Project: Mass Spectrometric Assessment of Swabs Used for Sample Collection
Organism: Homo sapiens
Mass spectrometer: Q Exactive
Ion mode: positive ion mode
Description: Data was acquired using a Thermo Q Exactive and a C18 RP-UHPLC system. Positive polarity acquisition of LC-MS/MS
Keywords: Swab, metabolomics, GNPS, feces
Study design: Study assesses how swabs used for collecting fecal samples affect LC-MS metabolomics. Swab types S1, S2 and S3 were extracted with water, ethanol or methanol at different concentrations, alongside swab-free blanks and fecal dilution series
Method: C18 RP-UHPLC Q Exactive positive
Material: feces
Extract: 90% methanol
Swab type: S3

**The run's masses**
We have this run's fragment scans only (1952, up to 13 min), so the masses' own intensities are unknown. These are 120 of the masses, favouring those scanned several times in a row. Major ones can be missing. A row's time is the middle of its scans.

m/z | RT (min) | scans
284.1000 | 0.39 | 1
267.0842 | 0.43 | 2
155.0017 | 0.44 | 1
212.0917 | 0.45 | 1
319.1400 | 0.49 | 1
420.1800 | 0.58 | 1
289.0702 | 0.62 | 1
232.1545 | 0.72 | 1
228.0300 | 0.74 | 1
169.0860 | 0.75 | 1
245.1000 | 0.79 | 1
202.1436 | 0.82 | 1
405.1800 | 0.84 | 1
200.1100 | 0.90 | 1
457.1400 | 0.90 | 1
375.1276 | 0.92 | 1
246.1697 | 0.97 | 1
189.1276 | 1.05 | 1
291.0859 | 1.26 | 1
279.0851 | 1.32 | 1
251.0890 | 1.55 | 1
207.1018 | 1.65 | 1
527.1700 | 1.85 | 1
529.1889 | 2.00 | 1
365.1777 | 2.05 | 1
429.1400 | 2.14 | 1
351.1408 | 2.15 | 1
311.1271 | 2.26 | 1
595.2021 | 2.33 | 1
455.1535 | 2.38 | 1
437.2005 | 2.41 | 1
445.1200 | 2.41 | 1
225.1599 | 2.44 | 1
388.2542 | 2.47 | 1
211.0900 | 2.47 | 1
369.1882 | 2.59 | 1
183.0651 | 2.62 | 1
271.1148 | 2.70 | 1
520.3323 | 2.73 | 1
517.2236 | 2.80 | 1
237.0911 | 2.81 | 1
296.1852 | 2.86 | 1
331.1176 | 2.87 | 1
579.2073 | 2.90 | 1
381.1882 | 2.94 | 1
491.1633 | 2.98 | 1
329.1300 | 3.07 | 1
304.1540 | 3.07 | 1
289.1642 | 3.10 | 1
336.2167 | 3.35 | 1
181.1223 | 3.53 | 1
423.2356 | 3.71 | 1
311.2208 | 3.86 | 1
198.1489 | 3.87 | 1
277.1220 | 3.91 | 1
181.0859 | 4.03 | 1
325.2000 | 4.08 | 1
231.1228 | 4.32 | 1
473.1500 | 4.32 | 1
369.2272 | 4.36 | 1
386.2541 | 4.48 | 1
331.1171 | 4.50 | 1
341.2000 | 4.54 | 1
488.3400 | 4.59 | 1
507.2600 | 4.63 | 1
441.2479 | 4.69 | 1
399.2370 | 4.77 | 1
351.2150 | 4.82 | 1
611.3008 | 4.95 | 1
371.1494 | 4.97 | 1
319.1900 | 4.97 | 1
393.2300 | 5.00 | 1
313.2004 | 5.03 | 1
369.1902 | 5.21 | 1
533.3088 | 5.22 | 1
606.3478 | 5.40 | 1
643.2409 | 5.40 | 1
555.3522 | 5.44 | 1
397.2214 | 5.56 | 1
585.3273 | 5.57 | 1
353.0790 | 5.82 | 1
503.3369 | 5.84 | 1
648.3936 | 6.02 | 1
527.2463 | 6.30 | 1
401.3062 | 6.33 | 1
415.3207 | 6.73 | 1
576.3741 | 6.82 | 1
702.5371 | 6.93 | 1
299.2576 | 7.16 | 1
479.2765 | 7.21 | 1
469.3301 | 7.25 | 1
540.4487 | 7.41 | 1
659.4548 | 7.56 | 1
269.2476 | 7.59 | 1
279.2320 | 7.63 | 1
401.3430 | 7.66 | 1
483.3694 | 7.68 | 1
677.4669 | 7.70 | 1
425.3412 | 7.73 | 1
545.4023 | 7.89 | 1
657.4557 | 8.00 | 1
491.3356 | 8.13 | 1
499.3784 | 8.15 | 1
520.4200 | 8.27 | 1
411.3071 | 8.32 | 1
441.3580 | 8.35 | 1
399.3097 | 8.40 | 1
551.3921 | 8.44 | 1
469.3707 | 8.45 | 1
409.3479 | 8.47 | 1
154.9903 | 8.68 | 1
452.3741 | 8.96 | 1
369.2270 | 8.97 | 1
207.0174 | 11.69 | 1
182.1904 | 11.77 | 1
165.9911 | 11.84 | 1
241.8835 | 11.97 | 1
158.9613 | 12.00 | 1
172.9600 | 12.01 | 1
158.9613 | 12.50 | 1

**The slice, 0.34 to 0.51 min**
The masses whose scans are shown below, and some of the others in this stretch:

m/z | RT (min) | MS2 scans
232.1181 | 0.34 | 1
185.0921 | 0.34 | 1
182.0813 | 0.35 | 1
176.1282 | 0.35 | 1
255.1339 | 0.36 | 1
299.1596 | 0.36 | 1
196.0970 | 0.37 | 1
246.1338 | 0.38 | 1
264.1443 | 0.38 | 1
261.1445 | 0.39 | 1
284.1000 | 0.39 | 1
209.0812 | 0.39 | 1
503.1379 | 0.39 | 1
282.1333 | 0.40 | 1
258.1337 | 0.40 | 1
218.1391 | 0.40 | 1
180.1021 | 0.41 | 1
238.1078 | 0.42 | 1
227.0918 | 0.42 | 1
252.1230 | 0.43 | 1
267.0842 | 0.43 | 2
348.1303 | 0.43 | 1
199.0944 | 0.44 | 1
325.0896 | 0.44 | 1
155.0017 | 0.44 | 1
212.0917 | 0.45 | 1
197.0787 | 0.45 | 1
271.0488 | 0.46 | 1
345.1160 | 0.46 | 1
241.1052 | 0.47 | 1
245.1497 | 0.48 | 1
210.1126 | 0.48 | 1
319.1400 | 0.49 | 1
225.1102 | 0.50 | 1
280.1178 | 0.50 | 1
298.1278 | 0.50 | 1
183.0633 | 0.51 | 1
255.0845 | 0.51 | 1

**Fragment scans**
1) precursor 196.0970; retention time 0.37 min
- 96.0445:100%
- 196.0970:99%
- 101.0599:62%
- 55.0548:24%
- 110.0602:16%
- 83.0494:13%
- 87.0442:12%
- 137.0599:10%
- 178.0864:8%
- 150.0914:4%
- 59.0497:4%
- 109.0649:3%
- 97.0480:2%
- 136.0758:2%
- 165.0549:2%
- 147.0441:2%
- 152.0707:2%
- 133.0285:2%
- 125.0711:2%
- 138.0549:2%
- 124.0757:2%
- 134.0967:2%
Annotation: Ion formula C10H14NO3+; adduct and structure open. Confidence 0.99.
Peak formulas, by exact mass:
  196.0970 C10H14NO3+ (precursor)
  178.0864 C10H12NO2+ (loss of H2O)
  150.0914 C9H12NO+ (loss of CH2O2)
  137.0599 C8H9O2+ (loss of C2H5NO)
  110.0602 C6H8NO+ (loss of C4H6O2)
  101.0599 C5H9O2+ (loss of C5H5NO)
  96.0445 C5H6NO+
  87.0442 C4H7O2+
  83.0494 C5H7O+
  59.0497 C3H7O+
  55.0548 C4H7+
Possible structures for C10H13NO3 [M+H]+ (probability):
  7% 5-(4-oxo-1-pyridinyl)pentanoic acid, O=C(O)CCCCn1ccc(=O)cc1
  3% O=C([O-])CCCC[n+]1cccc(O)c1 (in silico)
  90% other

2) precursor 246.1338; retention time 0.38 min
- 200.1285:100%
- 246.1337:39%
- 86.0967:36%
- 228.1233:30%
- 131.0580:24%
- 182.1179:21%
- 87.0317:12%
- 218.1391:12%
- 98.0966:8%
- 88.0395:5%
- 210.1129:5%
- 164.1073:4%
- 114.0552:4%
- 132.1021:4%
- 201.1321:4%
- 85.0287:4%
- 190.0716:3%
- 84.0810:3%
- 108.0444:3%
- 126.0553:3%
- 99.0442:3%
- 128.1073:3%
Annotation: Ion formula C11H20NO5+; adduct and structure open. Confidence 1.00. Likely class: Carboxylic acids and derivatives.
Peak formulas, by exact mass:
  246.1337 C11H20NO5+ (precursor)
  228.1233 C11H18NO4+ (loss of H2O)
  218.1391 C10H20NO4+ (loss of CO)
  210.1129 C11H16NO3+ (loss of 2 H2O)
  200.1285 C10H18NO3+ (loss of CH2O2)
  182.1179 C10H16NO2+ (loss of CH2O2 + H2O)
  164.1073 C10H14NO+
  132.1021 C6H14NO2+
  114.0552 C5H8NO2+
  98.0966 C6H12N+
  88.0395 C3H6NO2+
  86.0967 C5H12N+

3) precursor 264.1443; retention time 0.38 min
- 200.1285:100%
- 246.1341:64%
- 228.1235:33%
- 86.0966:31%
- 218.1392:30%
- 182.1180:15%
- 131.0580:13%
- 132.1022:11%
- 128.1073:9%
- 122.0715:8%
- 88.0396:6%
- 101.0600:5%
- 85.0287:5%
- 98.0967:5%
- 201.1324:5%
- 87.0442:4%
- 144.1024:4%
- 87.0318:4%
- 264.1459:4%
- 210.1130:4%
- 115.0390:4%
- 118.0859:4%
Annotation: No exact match. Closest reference: a known compound, CC(C)(C)C(N)C(=O)OCC(=O)C(O)C(O)C(O)CO ([M+H]+ 294.1547), shifted by -30.0106 (-CH2O). Likely C11H21NO6, observed as [M+H]+. Treat the relationship as a lead only.
Peak formulas, by exact mass:
  264.1459 C11H22NO6+ (precursor)
  246.1341 C11H20NO5+ (loss of H2O)
  228.1235 C11H18NO4+ (loss of 2 H2O)
  218.1392 C10H20NO4+ (loss of CH2O2)
  210.1130 C11H16NO3+ (loss of 3 H2O)
  200.1285 C10H18NO3+ (loss of CH2O2 + H2O)
  182.1180 C10H16NO2+
  144.1024 C7H14NO2+
  132.1022 C6H14NO2+
  128.1073 C7H14NO+
  98.0967 C6H12N+
  86.0966 C5H12N+
  85.0287 C4H5O2+

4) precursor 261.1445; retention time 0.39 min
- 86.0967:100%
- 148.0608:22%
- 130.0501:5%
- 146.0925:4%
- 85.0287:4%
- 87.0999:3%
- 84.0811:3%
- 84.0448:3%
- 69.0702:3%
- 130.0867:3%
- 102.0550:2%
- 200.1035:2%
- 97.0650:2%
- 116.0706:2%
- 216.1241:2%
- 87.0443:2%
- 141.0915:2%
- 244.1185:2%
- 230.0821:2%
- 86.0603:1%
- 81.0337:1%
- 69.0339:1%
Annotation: C11H20N2O5, seen as [M+H]+. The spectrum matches Leu-Glu, CC(C)CC(N)C(=O)NC(CCC(=O)O)C(=O)O (MSI level 2). Regioisomers cannot be ruled out by MS2.
Peak formulas, by exact mass:
  148.0608 C5H10NO4+
  130.0867 C6H12NO2+
  130.0501 C5H8NO3+
  116.0706 C5H10NO2+
  102.0550 C4H8NO2+
  86.0967 C5H12N+
  85.0287 C4H5O2+
  84.0811 C5H10N+
  84.0448 C4H6NO+
  69.0702 C5H9+

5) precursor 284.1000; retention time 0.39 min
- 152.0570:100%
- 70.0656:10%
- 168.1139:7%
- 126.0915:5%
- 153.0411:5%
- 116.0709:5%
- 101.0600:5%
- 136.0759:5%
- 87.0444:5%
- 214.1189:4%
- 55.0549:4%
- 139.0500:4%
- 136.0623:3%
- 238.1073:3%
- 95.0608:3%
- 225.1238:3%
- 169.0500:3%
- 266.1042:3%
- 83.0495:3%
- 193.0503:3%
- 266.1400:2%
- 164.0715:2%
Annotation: Neutral losses: C5H8O4 to 152.0570. Low-mass fragments fit 126.0915 C7H12NO+, 70.0656 C4H8N+. No formula scored well. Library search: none.

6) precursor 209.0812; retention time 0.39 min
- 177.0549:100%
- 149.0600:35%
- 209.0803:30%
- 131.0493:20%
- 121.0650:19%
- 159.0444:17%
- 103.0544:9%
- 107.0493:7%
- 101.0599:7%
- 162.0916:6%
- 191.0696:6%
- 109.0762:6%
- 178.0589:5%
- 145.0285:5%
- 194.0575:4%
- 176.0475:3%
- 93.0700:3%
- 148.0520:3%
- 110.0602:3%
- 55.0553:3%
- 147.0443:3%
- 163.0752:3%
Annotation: Ion formula C11H13O4+; adduct and structure open. Confidence 1.00.
Peak formulas, by exact mass:
  209.0803 C11H13O4+ (precursor)
  191.0696 C11H11O3+ (loss of H2O)
  177.0549 C10H9O3+ (loss of CH4O)
  159.0444 C10H7O2+
  149.0600 C9H9O2+ (loss of C2H4O2)
  145.0285 C9H5O2+
  131.0493 C9H7O+ (loss of C2H6O3)
  121.0650 C8H9O+ (loss of C3H4O3)
  107.0493 C7H7O+
  103.0544 C8H7+
  101.0599 C5H9O2+

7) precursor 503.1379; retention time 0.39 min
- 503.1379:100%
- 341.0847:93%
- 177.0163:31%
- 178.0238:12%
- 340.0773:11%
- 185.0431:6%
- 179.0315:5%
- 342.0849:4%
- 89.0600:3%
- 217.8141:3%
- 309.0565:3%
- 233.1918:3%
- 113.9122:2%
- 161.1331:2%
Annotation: Likely formula C19H28O14 ([M+Na]+, ion C19H28NaO14+). Confidence 0.99.
Peak formulas, by exact mass:
  503.1379 C19H28NaO14+ (precursor)
  341.0847 C13H18NaO9+
  340.0773 C13H17NaO9+•
  185.0431 C6H10NaO5+
  179.0315 C7H8NaO4+
  178.0238 C7H7NaO4+•
  177.0163 C7H6NaO4+
Possible structures for C19H28O14 [M+Na]+ (probability):
  11% COc1cc(O)cc(OC2OC(CO)C(O)C(O)C2O)c1OC1OC(CO)C(O)C(O)C1O (in silico)
  4% COc1c(OC2OC(CO)C(O)C(O)C2O)ccc(OC2OC(CO)C(O)C(O)C2O)c1O (in silico)
  4% COc1cc(OC2OC(CO)C(O)C(O)C2O)cc(O)c1OC1OC(CO)C(O)C(O)C1O (in silico)
  81% other

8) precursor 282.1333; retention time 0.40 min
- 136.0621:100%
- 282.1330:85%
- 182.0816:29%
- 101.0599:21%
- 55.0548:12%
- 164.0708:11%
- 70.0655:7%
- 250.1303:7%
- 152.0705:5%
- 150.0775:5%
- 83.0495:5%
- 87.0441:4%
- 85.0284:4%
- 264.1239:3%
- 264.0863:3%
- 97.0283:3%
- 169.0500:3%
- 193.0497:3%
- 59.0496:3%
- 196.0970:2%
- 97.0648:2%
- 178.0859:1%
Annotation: Best ion formula, uncertain: C14H20NO5+. The call may need more than this one scan.

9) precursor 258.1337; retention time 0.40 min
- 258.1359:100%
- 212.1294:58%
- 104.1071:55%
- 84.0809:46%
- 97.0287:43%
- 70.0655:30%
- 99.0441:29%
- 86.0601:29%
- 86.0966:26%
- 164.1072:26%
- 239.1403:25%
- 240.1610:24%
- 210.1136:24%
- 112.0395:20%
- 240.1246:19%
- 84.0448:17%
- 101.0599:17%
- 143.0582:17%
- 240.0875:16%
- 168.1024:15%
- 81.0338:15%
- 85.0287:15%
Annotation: Neutral losses: H2O to 240.1246, CH2O2 to 212.1294. Low-mass fragments fit 168.1024 C9H14NO2+, 164.1072 C10H14NO+, 112.0395 C5H6NO2+, 104.1071 C5H14NO+, 101.0599 C5H9O2+, 99.0441 C5H7O2+, 97.0287 C5H5O2+, 86.0966 C5H12N+, 86.0601 C4H8NO+, 85.0287 C4H5O2+, 84.0809 C5H10N+, 84.0448 C4H6NO+, 81.0338 C5H5O+, 70.0655 C4H8N+. Possible markers: 104.1071 (choline), 86.0966 (leucine or isoleucine immonium), 84.0809 (lysine or pipecolate immonium). No formula scored well. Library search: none.

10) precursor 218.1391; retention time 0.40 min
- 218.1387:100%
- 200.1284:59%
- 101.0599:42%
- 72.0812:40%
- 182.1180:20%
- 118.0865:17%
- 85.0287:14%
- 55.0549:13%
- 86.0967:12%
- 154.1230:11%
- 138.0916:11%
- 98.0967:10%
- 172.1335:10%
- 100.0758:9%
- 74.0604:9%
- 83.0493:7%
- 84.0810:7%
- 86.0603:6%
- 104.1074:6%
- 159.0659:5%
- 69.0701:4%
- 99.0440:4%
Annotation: Ion formula C10H20NO4+; adduct and structure open. Confidence 1.00.
Peak formulas, by exact mass:
  218.1387 C10H20NO4+ (precursor)
  200.1284 C10H18NO3+ (loss of H2O)
  182.1180 C10H16NO2+ (loss of 2 H2O)
  172.1335 C9H18NO2+ (loss of CH2O2)
  159.0659 C7H11O4+ (loss of C3H9N)
  154.1230 C9H16NO+ (loss of CH2O2 + H2O)
  138.0916 C8H12NO+
  118.0865 C5H12NO2+
  104.1074 C5H14NO+
  101.0599 C5H9O2+
  100.0758 C5H10NO+
  99.0440 C5H7O2+
  98.0967 C6H12N+
  86.0967 C5H12N+
  86.0603 C4H8NO+
  85.0287 C4H5O2+
  84.0810 C5H10N+
  83.0493 C5H7O+
  74.0604 C3H8NO+
  72.0812 C4H10N+
  69.0701 C5H9+
  55.0549 C4H7+

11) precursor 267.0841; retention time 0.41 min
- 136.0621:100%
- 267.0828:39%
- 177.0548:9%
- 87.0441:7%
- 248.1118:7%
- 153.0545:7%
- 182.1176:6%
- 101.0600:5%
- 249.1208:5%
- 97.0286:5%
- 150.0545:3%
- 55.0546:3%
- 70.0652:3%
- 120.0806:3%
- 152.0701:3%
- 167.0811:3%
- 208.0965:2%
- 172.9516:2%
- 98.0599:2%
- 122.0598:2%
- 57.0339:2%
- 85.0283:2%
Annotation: Best ion formula, uncertain: C11H16NaO6+. Another ion of the same compound would help confirm this. Some main peaks are unassigned, so the spectrum may be mixed.

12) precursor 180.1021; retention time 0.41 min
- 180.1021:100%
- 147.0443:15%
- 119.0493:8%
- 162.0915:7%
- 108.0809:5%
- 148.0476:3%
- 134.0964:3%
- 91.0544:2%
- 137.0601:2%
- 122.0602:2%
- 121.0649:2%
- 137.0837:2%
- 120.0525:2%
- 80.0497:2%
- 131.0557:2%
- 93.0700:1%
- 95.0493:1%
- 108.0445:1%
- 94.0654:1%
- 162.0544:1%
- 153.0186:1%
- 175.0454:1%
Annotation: Ion formula C10H14NO2+; adduct and structure open. Confidence 0.99.
Peak formulas, by exact mass:
  180.1021 C10H14NO2+ (precursor)
  162.0915 C10H12NO+ (loss of H2O)
  137.0837 C8H11NO+•
  137.0601 C8H9O2+ (loss of C2H5N)
  134.0964 C9H12N+ (loss of CH2O2)
  122.0602 C7H8NO+ (loss of C3H6O)
  121.0649 C8H9O+ (loss of C2H5NO)
  119.0493 C8H7O+ (loss of C2H7NO)
  108.0809 C7H10N+ (loss of C3H4O2)
  108.0445 C6H6NO+ (loss of C4H8O)
  95.0493 C6H7O+ (loss of C4H7NO)
  94.0654 C6H8N+ (loss of C4H6O2)
  93.0700 C7H9+ (loss of C3H5NO2)
  91.0544 C7H7+ (loss of C3H7NO2)
  80.0497 C5H6N+
Possible structures for C10H13NO2 [M+H]+ (probability):
  9% CC(O)=C1CC(=O)C2=C1CCCN2
  5% Maltoxazine, O=C1CCC2=C1N1CCCC1OC2
  86% other

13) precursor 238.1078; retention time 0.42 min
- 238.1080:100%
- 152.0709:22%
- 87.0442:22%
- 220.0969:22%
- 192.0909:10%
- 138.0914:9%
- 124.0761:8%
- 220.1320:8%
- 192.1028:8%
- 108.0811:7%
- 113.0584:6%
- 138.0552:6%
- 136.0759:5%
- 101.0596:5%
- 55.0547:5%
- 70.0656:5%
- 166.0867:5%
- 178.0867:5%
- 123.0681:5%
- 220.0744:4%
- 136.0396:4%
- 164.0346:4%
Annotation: Ion formula C12H16NO4+; adduct and structure open. Confidence 0.99.
Peak formulas, by exact mass:
  238.1080 C12H16NO4+ (precursor)
  220.0969 C12H14NO3+ (loss of H2O)
  192.1028 C11H14NO2+ (loss of CH2O2)
  178.0867 C10H12NO2+ (loss of C2H4O2)
  166.0867 C9H12NO2+ (loss of C3H4O2)
  164.0346 C8H6NO3+ (loss of C4H10O)
  152.0709 C8H10NO2+ (loss of C4H6O2)
  138.0914 C8H12NO+
  138.0552 C7H8NO2+
  136.0759 C8H10NO+
  136.0396 C7H6NO2+
  124.0761 C7H10NO+
  123.0681 C7H9NO+•
  108.0811 C7H10N+
  101.0596 C5H9O2+
  87.0442 C4H7O2+
  70.0656 C4H8N+
  55.0547 C4H7+

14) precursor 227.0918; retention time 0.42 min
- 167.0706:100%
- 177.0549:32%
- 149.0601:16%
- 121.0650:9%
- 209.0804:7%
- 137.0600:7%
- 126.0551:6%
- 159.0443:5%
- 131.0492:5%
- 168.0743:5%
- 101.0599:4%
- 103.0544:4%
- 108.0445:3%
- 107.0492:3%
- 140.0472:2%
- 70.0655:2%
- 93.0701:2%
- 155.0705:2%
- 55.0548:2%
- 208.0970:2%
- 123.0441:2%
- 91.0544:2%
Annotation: Likely formula C11H14O5 ([M+H]+, ion C11H15O5+). Confidence 0.97.
Peak formulas, by exact mass:
  209.0804 C11H13O4+ (loss of H2O)
  177.0549 C10H9O3+
  167.0706 C9H11O3+ (loss of C2H4O2)
  159.0443 C10H7O2+
  149.0601 C9H9O2+ (loss of C2H6O3)
  137.0600 C8H9O2+ (loss of C3H6O3)
  131.0492 C9H7O+
  121.0650 C8H9O+
  101.0599 C5H9O2+

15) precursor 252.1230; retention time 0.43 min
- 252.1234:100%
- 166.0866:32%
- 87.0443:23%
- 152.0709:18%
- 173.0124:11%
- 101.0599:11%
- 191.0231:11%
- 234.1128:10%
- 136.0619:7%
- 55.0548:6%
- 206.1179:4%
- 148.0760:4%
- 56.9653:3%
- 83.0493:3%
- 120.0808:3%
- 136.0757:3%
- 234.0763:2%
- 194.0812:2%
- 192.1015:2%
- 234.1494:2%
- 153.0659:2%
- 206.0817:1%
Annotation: Ion formula C13H18NO4+; adduct and structure open. Confidence 0.99.
Peak formulas, by exact mass:
  252.1234 C13H18NO4+ (precursor)
  234.1128 C13H16NO3+ (loss of H2O)
  206.1179 C12H16NO2+ (loss of CH2O2)
  206.0817 C11H12NO3+ (loss of C2H6O)
  194.0812 C10H12NO3+ (loss of C3H6O)
  192.1015 C11H14NO2+ (loss of C2H4O2)
  166.0866 C9H12NO2+ (loss of C4H6O2)
  152.0709 C8H10NO2+
  148.0760 C9H10NO+
  136.0757 C8H10NO+
  120.0808 C8H10N+
  101.0599 C5H9O2+
  87.0443 C4H7O2+
  83.0493 C5H7O+
  55.0548 C4H7+

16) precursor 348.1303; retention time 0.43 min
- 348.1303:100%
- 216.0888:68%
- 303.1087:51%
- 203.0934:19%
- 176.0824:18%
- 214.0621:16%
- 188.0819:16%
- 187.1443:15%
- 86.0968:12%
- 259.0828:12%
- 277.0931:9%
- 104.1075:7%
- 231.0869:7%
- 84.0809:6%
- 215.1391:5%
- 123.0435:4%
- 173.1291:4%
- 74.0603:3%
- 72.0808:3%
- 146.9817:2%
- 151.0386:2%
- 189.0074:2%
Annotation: [M+H]+ of C15H17N5O5; probably Kinetin Riboside, OCC1OC(n2cnc3c(NCc4ccco4)ncnc32)C(O)C1O or a near isomer. Confidence 0.71.
Peak formulas, by exact mass:
  348.1303 C15H18N5O5+ (precursor)
  303.1087 C14H15N4O4+ (loss of CH3NO)
  277.0931 C12H13N4O4+ (loss of C3H5NO)
  259.0828 C12H11N4O3+ (loss of C3H7NO2)
  231.0869 C11H11N4O2+
  216.0888 C10H10N5O+
  214.0621 C11H8N3O2+
  203.0934 C10H11N4O+
  188.0819 C10H10N3O+
  176.0824 C9H10N3O+
  123.0435 C7H7O2+
  86.0968 C5H12N+
  84.0809 C5H10N+
Possible structures for C15H17N5O5 [M+H]+ (probability):
  29% Kinetin Riboside, OCC1OC(n2cnc3c(NCc4ccco4)ncnc32)C(O)C1O
  71% other

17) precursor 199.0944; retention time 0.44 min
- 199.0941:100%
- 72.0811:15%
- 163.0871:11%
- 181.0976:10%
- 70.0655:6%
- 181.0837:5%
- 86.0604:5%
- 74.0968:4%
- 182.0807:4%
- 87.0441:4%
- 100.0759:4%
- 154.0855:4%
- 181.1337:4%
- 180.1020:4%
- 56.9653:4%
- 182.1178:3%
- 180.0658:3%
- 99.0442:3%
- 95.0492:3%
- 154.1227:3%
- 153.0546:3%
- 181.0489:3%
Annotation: Neutral losses: H2O to 181.0837. Low-mass fragments fit 153.0546 C8H9O3+, 87.0441 C4H7O2+, 70.0655 C4H8N+. Possible markers: 70.0655 (proline immonium). No formula scored well. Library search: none.

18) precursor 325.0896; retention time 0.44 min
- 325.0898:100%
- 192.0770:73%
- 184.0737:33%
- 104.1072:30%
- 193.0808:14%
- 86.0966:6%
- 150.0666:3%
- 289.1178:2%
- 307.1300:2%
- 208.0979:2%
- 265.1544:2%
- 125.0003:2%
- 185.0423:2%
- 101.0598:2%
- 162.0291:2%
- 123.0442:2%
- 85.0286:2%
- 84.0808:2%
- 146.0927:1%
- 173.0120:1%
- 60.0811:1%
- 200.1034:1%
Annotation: Low-mass fragments fit 104.1072 C5H14NO+, 86.0966 C5H12N+. Possible markers: 104.1072 (choline). No formula scored well. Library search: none.

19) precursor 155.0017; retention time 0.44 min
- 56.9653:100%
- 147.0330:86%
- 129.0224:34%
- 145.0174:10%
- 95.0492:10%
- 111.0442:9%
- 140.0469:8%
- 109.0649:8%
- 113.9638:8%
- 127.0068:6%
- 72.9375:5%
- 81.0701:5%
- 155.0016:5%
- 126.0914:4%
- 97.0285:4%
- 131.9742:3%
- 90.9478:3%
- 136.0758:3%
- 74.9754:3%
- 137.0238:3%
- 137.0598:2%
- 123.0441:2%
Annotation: Likely calcium adduct ion: CaC5H7O3+. Confidence 0.52.

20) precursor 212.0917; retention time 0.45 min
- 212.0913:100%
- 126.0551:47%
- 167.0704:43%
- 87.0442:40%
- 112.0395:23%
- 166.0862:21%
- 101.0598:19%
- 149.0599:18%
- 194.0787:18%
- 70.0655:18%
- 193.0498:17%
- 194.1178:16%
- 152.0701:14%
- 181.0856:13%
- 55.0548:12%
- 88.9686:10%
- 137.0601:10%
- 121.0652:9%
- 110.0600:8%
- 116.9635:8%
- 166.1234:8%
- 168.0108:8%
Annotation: Likely formula C10H13NO4 ([M+H]+, ion C10H14NO4+). Confidence 0.85.
Peak formulas, by exact mass:
  212.0913 C10H14NO4+ (precursor)
  167.0704 C9H11O3+ (loss of CH3NO)
  166.0862 C9H12NO2+ (loss of CH2O2)
  152.0701 C8H10NO2+ (loss of C2H4O2)
  149.0599 C9H9O2+ (loss of CH5NO2)
  137.0601 C8H9O2+ (loss of C2H5NO2)
  126.0551 C6H8NO2+ (loss of C4H6O2)
  121.0652 C8H9O+ (loss of C2H5NO3)
  112.0395 C5H6NO2+
  110.0600 C6H8NO+
  101.0598 C5H9O2+
  87.0442 C4H7O2+
  70.0655 C4H8N+
  55.0548 C4H7+
Possible structures for C10H13NO4 [M+H]+ (probability):
  17% methyldopa, CC(N)(Cc1ccc(O)c(O)c1)C(=O)O
  3% Endostemonine A, Cc1c[nH]c(C(=O)OC(C)CC(=O)O)c1
  80% other

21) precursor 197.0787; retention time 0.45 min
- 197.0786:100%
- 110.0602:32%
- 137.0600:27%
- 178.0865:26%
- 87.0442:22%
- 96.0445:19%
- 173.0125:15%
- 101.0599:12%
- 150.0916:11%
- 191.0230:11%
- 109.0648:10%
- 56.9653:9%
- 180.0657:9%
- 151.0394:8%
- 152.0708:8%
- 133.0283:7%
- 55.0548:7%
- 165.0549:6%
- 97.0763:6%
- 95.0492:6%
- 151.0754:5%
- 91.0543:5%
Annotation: Low-mass fragments fit 152.0708 C8H10NO2+, 101.0599 C5H9O2+, 87.0442 C4H7O2+, 55.0548 C4H7+. No formula scored well. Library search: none.

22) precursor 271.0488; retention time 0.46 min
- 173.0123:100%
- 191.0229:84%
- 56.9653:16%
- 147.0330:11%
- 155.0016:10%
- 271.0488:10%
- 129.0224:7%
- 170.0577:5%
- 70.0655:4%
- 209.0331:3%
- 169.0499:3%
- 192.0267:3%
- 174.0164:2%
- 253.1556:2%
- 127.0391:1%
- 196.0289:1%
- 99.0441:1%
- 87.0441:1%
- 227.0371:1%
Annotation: Likely metal adduct ion. Confidence 0.67.

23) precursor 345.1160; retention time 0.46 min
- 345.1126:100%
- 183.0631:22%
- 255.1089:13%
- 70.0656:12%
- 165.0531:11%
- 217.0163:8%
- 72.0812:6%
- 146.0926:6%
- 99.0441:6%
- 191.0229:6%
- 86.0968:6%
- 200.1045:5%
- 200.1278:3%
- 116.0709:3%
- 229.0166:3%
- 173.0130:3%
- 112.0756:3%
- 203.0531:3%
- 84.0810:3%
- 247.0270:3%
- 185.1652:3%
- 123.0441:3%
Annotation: Neutral losses: C6H10O5 to 183.0631, C6H12O6 to 165.0531. Low-mass fragments fit 146.0926 C5H12N3O2+, 123.0441 C7H7O2+, 116.0709 C5H10NO2+, 112.0756 C6H10NO+, 99.0441 C5H7O2+, 86.0968 C5H12N+, 84.0810 C5H10N+, 72.0812 C4H10N+, 70.0656 C4H8N+. Possible markers: 86.0968 (leucine or isoleucine immonium), 70.0656 (proline immonium). No formula scored well. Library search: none.

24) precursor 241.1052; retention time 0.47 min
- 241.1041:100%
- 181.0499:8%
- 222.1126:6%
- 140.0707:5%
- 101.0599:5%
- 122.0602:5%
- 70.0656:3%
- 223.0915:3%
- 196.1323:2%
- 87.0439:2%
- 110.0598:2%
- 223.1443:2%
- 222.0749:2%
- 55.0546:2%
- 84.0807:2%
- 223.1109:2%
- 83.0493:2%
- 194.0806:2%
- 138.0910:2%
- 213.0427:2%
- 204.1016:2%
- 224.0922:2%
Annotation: Low-mass fragments fit 122.0602 C7H8NO+, 101.0599 C5H9O2+, 87.0439 C4H7O2+, 84.0807 C5H10N+, 83.0493 C5H7O+, 70.0656 C4H8N+, 55.0546 C4H7+. Possible markers: 84.0807 (lysine or pipecolate immonium), 70.0656 (proline immonium). No formula scored well. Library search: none.

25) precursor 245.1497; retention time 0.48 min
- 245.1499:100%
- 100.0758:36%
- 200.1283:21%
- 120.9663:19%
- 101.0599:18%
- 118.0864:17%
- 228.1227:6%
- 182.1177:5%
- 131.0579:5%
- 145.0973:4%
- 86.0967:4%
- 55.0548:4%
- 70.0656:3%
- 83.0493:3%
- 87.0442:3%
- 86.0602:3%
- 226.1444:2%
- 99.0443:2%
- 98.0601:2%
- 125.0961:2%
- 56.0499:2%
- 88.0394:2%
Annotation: Ion formula C11H21N2O4+; adduct and structure open. Confidence 1.00.
Peak formulas, by exact mass:
  245.1499 C11H21N2O4+ (precursor)
  228.1227 C11H18NO4+ (loss of NH3)
  200.1283 C10H18NO3+ (loss of CH3NO)
  182.1177 C10H16NO2+ (loss of CH5NO2)
  145.0973 C6H13N2O2+
  118.0864 C5H12NO2+
  101.0599 C5H9O2+
  100.0758 C5H10NO+
  99.0443 C5H7O2+
  98.0601 C5H8NO+
  88.0394 C3H6NO2+
  87.0442 C4H7O2+
  86.0967 C5H12N+
  86.0602 C4H8NO+
  83.0493 C5H7O+
  70.0656 C4H8N+
  56.0499 C3H6N+
  55.0548 C4H7+

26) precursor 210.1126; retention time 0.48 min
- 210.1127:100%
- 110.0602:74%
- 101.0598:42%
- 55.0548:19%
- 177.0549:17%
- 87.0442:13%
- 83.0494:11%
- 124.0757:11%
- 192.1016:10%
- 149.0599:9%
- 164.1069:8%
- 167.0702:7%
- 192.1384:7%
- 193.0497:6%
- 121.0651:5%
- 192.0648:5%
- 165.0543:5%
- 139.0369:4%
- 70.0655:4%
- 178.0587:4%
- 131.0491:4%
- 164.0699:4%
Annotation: Ion formula C11H16NO3+; adduct and structure open. Confidence 0.99.
Peak formulas, by exact mass:
  210.1127 C11H16NO3+ (precursor)
  192.1016 C11H14NO2+ (loss of H2O)
  167.0702 C9H11O3+ (loss of C2H5N)
  165.0543 C9H9O3+ (loss of C2H7N)
  164.1069 C10H14NO+ (loss of CH2O2)
  164.0699 C9H10NO2+ (loss of C2H6O)
  149.0599 C9H9O2+ (loss of C2H7NO)
  131.0491 C9H7O+
  124.0757 C7H10NO+ (loss of C4H6O2)
  121.0651 C8H9O+ (loss of C3H7NO2)
  110.0602 C6H8NO+
  101.0598 C5H9O2+
  87.0442 C4H7O2+
  83.0494 C5H7O+
  70.0655 C4H8N+
  55.0548 C4H7+

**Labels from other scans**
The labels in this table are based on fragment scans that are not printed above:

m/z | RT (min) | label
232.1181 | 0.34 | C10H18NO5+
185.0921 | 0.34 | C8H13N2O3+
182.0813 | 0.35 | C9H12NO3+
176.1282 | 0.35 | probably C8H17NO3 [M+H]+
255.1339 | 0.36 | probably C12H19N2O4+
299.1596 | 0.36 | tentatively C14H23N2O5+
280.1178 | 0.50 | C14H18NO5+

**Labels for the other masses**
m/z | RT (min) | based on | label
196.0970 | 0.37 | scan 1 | C10H14NO3+
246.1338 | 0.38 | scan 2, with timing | probably [M+H-H2O]+ of the molecule that gives 264.1443 (C11H21NO6)
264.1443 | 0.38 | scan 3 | probably C11H21NO6 [M+H]+
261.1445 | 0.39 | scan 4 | putatively Leu-Glu or an isomer, C11H20N2O5 [M+H]+
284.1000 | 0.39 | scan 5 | unlabelled
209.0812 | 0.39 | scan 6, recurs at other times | C11H13O4+ (perhaps background, or a peak's tail)
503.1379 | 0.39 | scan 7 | probably C19H28O14 [M+Na]+
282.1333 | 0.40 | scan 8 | tentatively C14H20NO5+
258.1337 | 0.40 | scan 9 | unlabelled
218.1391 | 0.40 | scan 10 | C10H20NO4+
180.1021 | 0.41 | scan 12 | C10H14NO2+
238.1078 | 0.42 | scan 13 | C12H16NO4+
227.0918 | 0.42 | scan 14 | probably C11H14O5 [M+H]+
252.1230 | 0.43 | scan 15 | C13H18NO4+
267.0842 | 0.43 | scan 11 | tentatively C11H16NaO6+ (the spectrum may be mixed)
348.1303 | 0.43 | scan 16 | likely Kinetin Riboside or an isomer, C15H17N5O5 [M+H]+
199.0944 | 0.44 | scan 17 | unlabelled
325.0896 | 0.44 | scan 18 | unlabelled
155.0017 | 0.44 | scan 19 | probably a calcium adduct ion
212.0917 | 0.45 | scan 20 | probably C10H13NO4 [M+H]+
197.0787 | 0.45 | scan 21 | unlabelled
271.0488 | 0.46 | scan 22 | probably a metal adduct ion
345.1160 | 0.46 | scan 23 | unlabelled
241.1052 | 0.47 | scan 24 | unlabelled
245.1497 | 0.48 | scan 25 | C11H21N2O4+
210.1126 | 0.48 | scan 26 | C11H16NO3+
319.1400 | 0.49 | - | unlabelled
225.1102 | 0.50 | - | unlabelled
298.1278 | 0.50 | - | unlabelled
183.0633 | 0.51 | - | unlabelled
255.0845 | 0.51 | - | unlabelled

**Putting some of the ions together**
- At 0.38 min, 2 masses probably come from one molecule, C11H21NO6: 264.1443 [M+H]+ and 246.1338 [M+H-H2O]+.